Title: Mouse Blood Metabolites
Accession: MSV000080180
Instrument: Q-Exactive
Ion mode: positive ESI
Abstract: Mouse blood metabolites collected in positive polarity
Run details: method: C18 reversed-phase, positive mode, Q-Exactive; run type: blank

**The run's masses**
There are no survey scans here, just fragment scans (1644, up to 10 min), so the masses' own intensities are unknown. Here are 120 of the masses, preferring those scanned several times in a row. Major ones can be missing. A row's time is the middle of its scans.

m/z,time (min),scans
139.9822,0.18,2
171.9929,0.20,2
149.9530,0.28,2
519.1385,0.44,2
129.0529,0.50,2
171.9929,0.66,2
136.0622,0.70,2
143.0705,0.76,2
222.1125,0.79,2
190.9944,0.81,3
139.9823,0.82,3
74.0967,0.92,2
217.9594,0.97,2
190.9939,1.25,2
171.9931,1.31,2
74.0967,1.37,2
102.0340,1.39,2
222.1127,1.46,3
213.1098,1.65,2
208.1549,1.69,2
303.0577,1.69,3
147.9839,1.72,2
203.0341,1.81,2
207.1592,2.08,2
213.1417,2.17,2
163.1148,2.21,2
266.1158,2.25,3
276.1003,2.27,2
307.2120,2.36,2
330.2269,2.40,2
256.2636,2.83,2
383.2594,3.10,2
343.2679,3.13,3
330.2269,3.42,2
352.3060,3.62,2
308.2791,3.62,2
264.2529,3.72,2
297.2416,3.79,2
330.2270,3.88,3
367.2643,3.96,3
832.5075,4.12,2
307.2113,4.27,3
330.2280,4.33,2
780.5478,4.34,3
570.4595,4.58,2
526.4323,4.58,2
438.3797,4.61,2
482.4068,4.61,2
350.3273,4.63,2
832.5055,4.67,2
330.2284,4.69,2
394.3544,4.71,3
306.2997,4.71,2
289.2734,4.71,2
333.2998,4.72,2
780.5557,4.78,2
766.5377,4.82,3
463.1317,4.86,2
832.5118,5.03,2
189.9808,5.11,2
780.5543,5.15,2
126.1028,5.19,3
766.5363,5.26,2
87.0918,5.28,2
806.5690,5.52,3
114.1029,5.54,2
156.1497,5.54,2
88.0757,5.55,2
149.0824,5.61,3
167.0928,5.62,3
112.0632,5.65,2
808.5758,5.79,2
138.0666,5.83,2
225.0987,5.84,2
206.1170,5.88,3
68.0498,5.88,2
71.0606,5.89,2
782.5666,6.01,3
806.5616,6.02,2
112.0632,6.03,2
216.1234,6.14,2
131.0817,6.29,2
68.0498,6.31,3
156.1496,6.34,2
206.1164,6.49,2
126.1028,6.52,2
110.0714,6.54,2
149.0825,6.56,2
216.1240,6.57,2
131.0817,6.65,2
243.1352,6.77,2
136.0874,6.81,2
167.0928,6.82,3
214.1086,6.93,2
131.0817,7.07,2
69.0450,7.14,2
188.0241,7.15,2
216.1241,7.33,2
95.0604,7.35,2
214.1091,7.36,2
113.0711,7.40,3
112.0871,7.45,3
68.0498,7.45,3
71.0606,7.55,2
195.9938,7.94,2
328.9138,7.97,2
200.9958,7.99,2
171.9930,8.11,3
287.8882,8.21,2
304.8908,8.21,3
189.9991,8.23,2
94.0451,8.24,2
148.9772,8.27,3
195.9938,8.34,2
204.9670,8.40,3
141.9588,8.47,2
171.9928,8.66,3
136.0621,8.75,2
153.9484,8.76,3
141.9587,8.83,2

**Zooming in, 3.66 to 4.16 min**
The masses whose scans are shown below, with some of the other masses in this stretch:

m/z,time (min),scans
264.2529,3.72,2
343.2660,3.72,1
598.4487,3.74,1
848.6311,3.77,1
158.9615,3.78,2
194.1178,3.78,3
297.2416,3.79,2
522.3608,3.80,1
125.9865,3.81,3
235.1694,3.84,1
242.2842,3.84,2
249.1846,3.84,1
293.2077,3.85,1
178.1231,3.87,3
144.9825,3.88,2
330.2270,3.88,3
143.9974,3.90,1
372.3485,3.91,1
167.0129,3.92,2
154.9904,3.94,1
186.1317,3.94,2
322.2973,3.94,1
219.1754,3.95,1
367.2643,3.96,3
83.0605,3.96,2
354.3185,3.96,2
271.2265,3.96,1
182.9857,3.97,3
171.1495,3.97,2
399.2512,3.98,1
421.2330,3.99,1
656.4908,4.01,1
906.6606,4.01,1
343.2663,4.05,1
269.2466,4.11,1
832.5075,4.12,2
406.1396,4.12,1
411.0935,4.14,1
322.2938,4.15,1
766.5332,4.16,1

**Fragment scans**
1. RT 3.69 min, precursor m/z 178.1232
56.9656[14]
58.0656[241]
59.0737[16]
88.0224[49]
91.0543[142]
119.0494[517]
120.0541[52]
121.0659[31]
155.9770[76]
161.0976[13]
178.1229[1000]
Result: The ion is C11H16NO+. (p = 1.00).
Assigned peaks: 178.1229 C11H16NO+ precursor; 121.0659 C8H9O+ (C3H7N lost); 119.0494 C8H7O+ (C3H9N lost); 91.0543 C7H7+ (C4H9NO lost); 58.0656 C3H8N+
Possible structures for C11H16NO [M]+ (probability): (3-formylphenyl)methyl-trimethylazanium, C[N+](C)(C)Cc1cccc(C=O)c1 (0.34); (2-formylphenyl)methyl-trimethylazanium, C[N+](C)(C)Cc1ccccc1C=O (0.27); trimethyl(phenacyl)azanium, C[N+](C)(C)CC(=O)c1ccccc1 (0.16); (4-formylphenyl)methyl-trimethylazanium, C[N+](C)(C)Cc1ccc(C=O)cc1 (0.04); not listed (0.19)

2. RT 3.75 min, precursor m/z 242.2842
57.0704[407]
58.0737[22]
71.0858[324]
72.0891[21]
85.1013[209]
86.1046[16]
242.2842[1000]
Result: The ion is C16H36N+. (p = 1.00).
Assigned peaks: 242.2842 C16H36N+ precursor; 85.1013 C6H13+; 71.0858 C5H11+; 57.0704 C4H9+

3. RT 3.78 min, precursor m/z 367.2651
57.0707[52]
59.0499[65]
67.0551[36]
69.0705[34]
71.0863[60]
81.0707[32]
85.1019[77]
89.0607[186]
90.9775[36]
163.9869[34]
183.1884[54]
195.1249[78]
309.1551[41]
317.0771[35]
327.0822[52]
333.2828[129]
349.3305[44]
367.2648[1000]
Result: Fragments with one fitting formula: 89.0607 C4H9O2+, 85.1019 C6H13+, 81.0707 C6H9+, 71.0863 C5H11+, 69.0705 C5H9+, 67.0551 C5H7+, 59.0499 C3H7O+, 57.0707 C4H9+.

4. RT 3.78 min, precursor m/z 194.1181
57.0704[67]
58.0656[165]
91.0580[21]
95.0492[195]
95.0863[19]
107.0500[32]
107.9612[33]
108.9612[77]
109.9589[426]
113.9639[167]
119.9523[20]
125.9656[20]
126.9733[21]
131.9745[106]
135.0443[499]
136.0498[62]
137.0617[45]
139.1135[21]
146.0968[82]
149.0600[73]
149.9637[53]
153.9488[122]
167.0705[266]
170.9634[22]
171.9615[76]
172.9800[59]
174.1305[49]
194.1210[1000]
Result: Neutral losses: C2H7N to 149.0600, C3H9N to 135.0443. Fragments with one fitting formula: 58.0656 C3H8N+, 57.0704 C4H9+.

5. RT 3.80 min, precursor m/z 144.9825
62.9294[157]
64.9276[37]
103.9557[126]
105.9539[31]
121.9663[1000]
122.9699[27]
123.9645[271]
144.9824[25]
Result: Likely inorganic or metal-containing ion. (p = 0.80)

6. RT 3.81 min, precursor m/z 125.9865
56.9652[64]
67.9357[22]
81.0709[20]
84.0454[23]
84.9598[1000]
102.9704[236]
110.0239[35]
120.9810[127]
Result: Reads as calcium adduct ion (CaC3H4NO2+). (p = 0.65)

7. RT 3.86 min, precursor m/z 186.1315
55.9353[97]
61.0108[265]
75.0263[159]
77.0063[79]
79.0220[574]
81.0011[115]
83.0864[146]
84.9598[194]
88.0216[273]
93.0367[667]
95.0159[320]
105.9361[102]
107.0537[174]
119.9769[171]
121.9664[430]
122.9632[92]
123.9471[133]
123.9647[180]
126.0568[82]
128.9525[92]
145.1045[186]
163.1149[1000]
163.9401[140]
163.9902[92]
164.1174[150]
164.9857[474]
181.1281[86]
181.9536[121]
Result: Fragments with one fitting formula: 83.0864 C6H11+.

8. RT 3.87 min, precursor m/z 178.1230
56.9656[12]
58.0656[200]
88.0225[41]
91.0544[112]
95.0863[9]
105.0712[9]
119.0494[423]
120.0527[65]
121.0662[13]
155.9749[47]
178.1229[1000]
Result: The ion is C11H16NO+. (p = 1.00).
Assigned peaks: 178.1229 C11H16NO+ precursor; 119.0494 C8H7O+ (C3H9N lost); 91.0544 C7H7+ (C4H9NO lost); 58.0656 C3H8N+
Possible structures for C11H16NO [M]+ (probability): (3-formylphenyl)methyl-trimethylazanium, C[N+](C)(C)Cc1cccc(C=O)c1 (0.34); (2-formylphenyl)methyl-trimethylazanium, C[N+](C)(C)Cc1ccccc1C=O (0.27); trimethyl(phenacyl)azanium, C[N+](C)(C)CC(=O)c1ccccc1 (0.16); (4-formylphenyl)methyl-trimethylazanium, C[N+](C)(C)Cc1ccc(C=O)cc1 (0.04); not listed (0.19)

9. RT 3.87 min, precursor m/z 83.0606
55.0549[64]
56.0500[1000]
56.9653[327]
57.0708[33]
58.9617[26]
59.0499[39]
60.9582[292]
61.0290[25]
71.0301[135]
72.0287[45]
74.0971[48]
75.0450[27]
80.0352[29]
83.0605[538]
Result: Likely formula C4H6N2 ([M+H]+, ion C4H7N2+). (p = 0.95).
Assigned peaks: 83.0605 C4H7N2+ precursor; 56.0500 C3H6N+ (HCN lost)
Possible structures for C4H6N2 [M+H]+ (probability): Fomepizole, Cc1cn[nH]c1 (0.63); 4-methylimidazole, Cc1cnc[nH]1 (0.07); not listed (0.30)

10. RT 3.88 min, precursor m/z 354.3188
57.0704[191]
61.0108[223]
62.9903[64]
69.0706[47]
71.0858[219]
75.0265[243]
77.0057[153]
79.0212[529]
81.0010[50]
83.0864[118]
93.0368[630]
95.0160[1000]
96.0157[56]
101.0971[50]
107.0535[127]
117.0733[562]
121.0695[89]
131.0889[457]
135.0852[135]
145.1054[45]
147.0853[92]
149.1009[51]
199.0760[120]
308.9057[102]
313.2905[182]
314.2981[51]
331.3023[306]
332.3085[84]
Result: Fragments with one fitting formula: 83.0864 C6H11+, 71.0858 C5H11+, 57.0704 C4H9+.

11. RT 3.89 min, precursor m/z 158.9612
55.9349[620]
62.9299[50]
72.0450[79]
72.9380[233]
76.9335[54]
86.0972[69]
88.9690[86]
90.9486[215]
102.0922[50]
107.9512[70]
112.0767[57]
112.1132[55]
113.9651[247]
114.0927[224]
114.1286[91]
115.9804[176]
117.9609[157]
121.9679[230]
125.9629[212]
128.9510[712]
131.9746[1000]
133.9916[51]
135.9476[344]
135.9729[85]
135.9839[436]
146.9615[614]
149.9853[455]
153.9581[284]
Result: Likely inorganic or metal-containing ion. (p = 0.80)

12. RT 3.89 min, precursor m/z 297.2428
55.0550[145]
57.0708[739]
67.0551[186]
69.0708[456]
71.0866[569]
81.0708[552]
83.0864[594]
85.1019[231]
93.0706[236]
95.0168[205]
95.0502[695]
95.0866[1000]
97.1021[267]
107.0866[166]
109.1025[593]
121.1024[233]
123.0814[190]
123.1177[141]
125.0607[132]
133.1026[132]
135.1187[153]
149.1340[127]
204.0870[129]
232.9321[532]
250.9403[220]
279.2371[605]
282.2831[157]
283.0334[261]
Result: The ion is C18H33O3+. A better scan would help confirm this. (p = 0.96).
Assigned peaks: 149.1340 C11H17+; 135.1187 C10H15+; 133.1026 C10H13+; 125.0607 C7H9O2+; 123.1177 C9H15+; 123.0814 C8H11O+; 121.1024 C9H13+; 109.1025 C8H13+; 107.0866 C8H11+; 97.1021 C7H13+; 95.0866 C7H11+; 95.0502 C6H7O+; 93.0706 C7H9+; 85.1019 C6H13+; 83.0864 C6H11+; 81.0708 C6H9+; 71.0866 C5H11+; 69.0708 C5H9+; 67.0551 C5H7+; 57.0708 C4H9+; 55.0550 C4H7+

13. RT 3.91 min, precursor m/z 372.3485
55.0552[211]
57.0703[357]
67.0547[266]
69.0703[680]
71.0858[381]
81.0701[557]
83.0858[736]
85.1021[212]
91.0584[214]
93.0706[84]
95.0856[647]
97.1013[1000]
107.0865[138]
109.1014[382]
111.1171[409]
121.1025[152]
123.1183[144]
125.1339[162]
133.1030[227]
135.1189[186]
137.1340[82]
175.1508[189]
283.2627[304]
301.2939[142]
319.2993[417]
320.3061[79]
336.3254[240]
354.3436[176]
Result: The ion is C22H46NO3+. (p = 0.99).
Assigned peaks: 336.3254 C22H42NO+ (2 H2O lost); 319.2993 C22H39O+ (2 H2O + NH3 lost); 283.2627 C18H35O2+ (C4H11NO lost); 137.1340 C10H17+; 135.1189 C10H15+; 133.1030 C10H13+; 125.1339 C9H17+; 123.1183 C9H15+; 121.1025 C9H13+; 111.1171 C8H15+; 109.1014 C8H13+; 107.0865 C8H11+; 97.1013 C7H13+; 95.0856 C7H11+; 93.0706 C7H9+; 85.1021 C6H13+; 83.0858 C6H11+; 81.0701 C6H9+; 71.0858 C5H11+; 69.0703 C5H9+; 67.0547 C5H7+; 57.0703 C4H9+; 55.0552 C4H7+

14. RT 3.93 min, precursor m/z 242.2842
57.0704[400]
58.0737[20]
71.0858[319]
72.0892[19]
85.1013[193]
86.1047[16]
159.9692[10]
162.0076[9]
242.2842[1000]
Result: The ion is C16H36N+. (p = 1.00).
Assigned peaks: 242.2842 C16H36N+ precursor; 85.1013 C6H13+; 71.0858 C5H11+; 57.0704 C4H9+

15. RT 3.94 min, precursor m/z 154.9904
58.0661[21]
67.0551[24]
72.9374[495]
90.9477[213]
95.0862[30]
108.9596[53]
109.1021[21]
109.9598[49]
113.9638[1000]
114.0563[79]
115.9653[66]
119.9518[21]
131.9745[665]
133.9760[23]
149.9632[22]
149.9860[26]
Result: Likely inorganic or metal-containing ion. (p = 0.80)

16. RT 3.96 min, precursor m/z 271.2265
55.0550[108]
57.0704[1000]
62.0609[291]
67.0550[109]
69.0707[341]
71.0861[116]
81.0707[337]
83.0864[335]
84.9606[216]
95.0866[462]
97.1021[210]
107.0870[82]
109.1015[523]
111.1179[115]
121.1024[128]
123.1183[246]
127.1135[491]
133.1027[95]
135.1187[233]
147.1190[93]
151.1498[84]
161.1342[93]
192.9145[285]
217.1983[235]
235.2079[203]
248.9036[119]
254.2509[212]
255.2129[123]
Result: The ion is C16H31O3+. (p = 1.00).
Assigned peaks: 235.2079 C16H27O+ (2 H2O lost); 151.1498 C11H19+; 147.1190 C11H15+; 135.1187 C10H15+; 133.1027 C10H13+; 127.1135 C8H15O+; 123.1183 C9H15+; 121.1024 C9H13+; 111.1179 C8H15+; 109.1015 C8H13+; 107.0870 C8H11+; 97.1021 C7H13+; 95.0866 C7H11+; 83.0864 C6H11+; 81.0707 C6H9+; 71.0861 C5H11+; 69.0707 C5H9+; 67.0550 C5H7+; 57.0704 C4H9+; 55.0550 C4H7+

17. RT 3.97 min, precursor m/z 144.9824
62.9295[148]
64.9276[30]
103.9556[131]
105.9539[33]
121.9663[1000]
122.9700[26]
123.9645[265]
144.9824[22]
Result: Likely inorganic or metal-containing ion. (p = 0.80)

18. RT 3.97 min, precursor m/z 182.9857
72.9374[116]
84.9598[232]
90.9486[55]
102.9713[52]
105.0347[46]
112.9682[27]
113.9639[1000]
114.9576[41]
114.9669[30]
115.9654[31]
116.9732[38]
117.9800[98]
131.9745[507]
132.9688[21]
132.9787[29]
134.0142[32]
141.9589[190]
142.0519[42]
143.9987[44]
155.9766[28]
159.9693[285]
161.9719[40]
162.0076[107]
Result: Likely inorganic or metal-containing ion. (p = 0.80)

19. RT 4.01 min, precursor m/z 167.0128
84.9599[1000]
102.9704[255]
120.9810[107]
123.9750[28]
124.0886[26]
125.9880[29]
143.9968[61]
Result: Likely inorganic or metal-containing ion. (p = 0.80)

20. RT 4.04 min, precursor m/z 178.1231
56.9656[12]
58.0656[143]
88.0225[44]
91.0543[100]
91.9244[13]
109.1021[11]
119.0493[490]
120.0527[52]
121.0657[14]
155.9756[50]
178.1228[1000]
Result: The ion is C11H16NO+. (p = 1.00).
Assigned peaks: 178.1228 C11H16NO+ precursor; 119.0493 C8H7O+ (C3H9N lost); 91.0543 C7H7+ (C4H9NO lost); 58.0656 C3H8N+
Possible structures for C11H16NO [M]+ (probability): (3-formylphenyl)methyl-trimethylazanium, C[N+](C)(C)Cc1cccc(C=O)c1 (0.34); (2-formylphenyl)methyl-trimethylazanium, C[N+](C)(C)Cc1ccccc1C=O (0.27); trimethyl(phenacyl)azanium, C[N+](C)(C)CC(=O)c1ccccc1 (0.16); (4-formylphenyl)methyl-trimethylazanium, C[N+](C)(C)Cc1ccc(C=O)cc1 (0.04); not listed (0.19)

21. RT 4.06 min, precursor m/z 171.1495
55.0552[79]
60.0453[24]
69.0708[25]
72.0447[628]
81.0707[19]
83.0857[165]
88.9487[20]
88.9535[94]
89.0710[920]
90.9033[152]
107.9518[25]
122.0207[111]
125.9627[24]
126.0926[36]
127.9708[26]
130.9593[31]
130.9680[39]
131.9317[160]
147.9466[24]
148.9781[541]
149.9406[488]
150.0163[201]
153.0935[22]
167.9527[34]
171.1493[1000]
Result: [M+H]+ of C9H18N2O; best candidate, uncertain: 3-Cyclohexyl-1,1-dimethylurea, CN(C)C(=O)NC1CCCCC1.

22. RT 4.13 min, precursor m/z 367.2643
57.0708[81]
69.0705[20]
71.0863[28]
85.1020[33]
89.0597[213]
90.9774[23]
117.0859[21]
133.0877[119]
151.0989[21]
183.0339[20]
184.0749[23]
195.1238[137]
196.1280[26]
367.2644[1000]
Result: Fragments with one fitting formula: 89.0597 C4H9O2+, 85.1020 C6H13+, 71.0863 C5H11+, 69.0705 C5H9+, 57.0708 C4H9+.

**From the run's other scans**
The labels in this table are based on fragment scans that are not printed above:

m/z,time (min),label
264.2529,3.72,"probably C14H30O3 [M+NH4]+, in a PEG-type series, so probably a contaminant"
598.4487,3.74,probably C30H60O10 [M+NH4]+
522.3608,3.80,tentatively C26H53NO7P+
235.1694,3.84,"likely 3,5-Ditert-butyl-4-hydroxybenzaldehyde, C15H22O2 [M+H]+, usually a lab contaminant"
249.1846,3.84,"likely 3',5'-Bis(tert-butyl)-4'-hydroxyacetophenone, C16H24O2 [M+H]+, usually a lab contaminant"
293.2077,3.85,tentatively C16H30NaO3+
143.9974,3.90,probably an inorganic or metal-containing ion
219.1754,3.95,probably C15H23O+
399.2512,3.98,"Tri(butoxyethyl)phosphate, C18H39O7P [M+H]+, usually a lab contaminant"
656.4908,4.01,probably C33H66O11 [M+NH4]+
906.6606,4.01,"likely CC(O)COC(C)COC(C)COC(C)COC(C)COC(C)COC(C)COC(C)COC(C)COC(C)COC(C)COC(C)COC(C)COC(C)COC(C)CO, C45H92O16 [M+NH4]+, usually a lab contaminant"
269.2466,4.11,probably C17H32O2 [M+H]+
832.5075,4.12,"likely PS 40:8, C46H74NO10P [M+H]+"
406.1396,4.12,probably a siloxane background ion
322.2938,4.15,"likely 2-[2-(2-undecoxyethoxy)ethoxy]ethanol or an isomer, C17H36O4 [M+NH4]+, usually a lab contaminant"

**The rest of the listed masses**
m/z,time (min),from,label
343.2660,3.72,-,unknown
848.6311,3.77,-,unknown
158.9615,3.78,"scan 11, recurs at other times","probably an inorganic or metal-containing ion (perhaps background, or a peak's tail)"
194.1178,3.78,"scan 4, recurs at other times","unknown (perhaps background, or a peak's tail)"
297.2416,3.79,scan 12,probably C18H33O3+
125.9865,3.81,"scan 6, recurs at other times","probably a calcium adduct ion (perhaps background, or a peak's tail)"
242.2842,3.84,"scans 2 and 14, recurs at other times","C16H36N+ (perhaps background, or a peak's tail)"
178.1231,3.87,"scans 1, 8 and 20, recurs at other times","C11H16NO+ (perhaps background, or a peak's tail)"
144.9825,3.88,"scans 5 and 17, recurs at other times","probably an inorganic or metal-containing ion (perhaps background, or a peak's tail)"
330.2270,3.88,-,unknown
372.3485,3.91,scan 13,C22H46NO3+
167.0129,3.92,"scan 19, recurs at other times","probably an inorganic or metal-containing ion (perhaps background, or a peak's tail)"
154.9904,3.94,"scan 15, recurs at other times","probably an inorganic or metal-containing ion (perhaps background, or a peak's tail)"
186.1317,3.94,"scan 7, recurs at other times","unknown (perhaps background, or a peak's tail)"
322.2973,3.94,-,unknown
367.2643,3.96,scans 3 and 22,unknown
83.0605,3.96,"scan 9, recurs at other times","probably C4H6N2 [M+H]+ (perhaps background, or a peak's tail)"
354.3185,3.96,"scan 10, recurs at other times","unknown (perhaps background, or a peak's tail)"
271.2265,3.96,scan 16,C16H31O3+
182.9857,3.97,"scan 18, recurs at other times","probably an inorganic or metal-containing ion (perhaps background, or a peak's tail)"
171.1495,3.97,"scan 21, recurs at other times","tentatively 3-Cyclohexyl-1,1-dimethylurea, C9H18N2O [M+H]+ (perhaps background, or a peak's tail)"
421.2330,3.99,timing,"probably [M+Na]+ of the molecule that gives 399.2512 (Tri(butoxyethyl)phosphate), usually a lab contaminant"
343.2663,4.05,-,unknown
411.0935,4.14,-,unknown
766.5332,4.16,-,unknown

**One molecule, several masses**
- At 3.98 min, 2 masses probably come from one molecule, Tri(butoxyethyl)phosphate (C18H39O7P), usually a lab contaminant: 399.2512 [M+H]+ and 421.2330 [M+Na]+.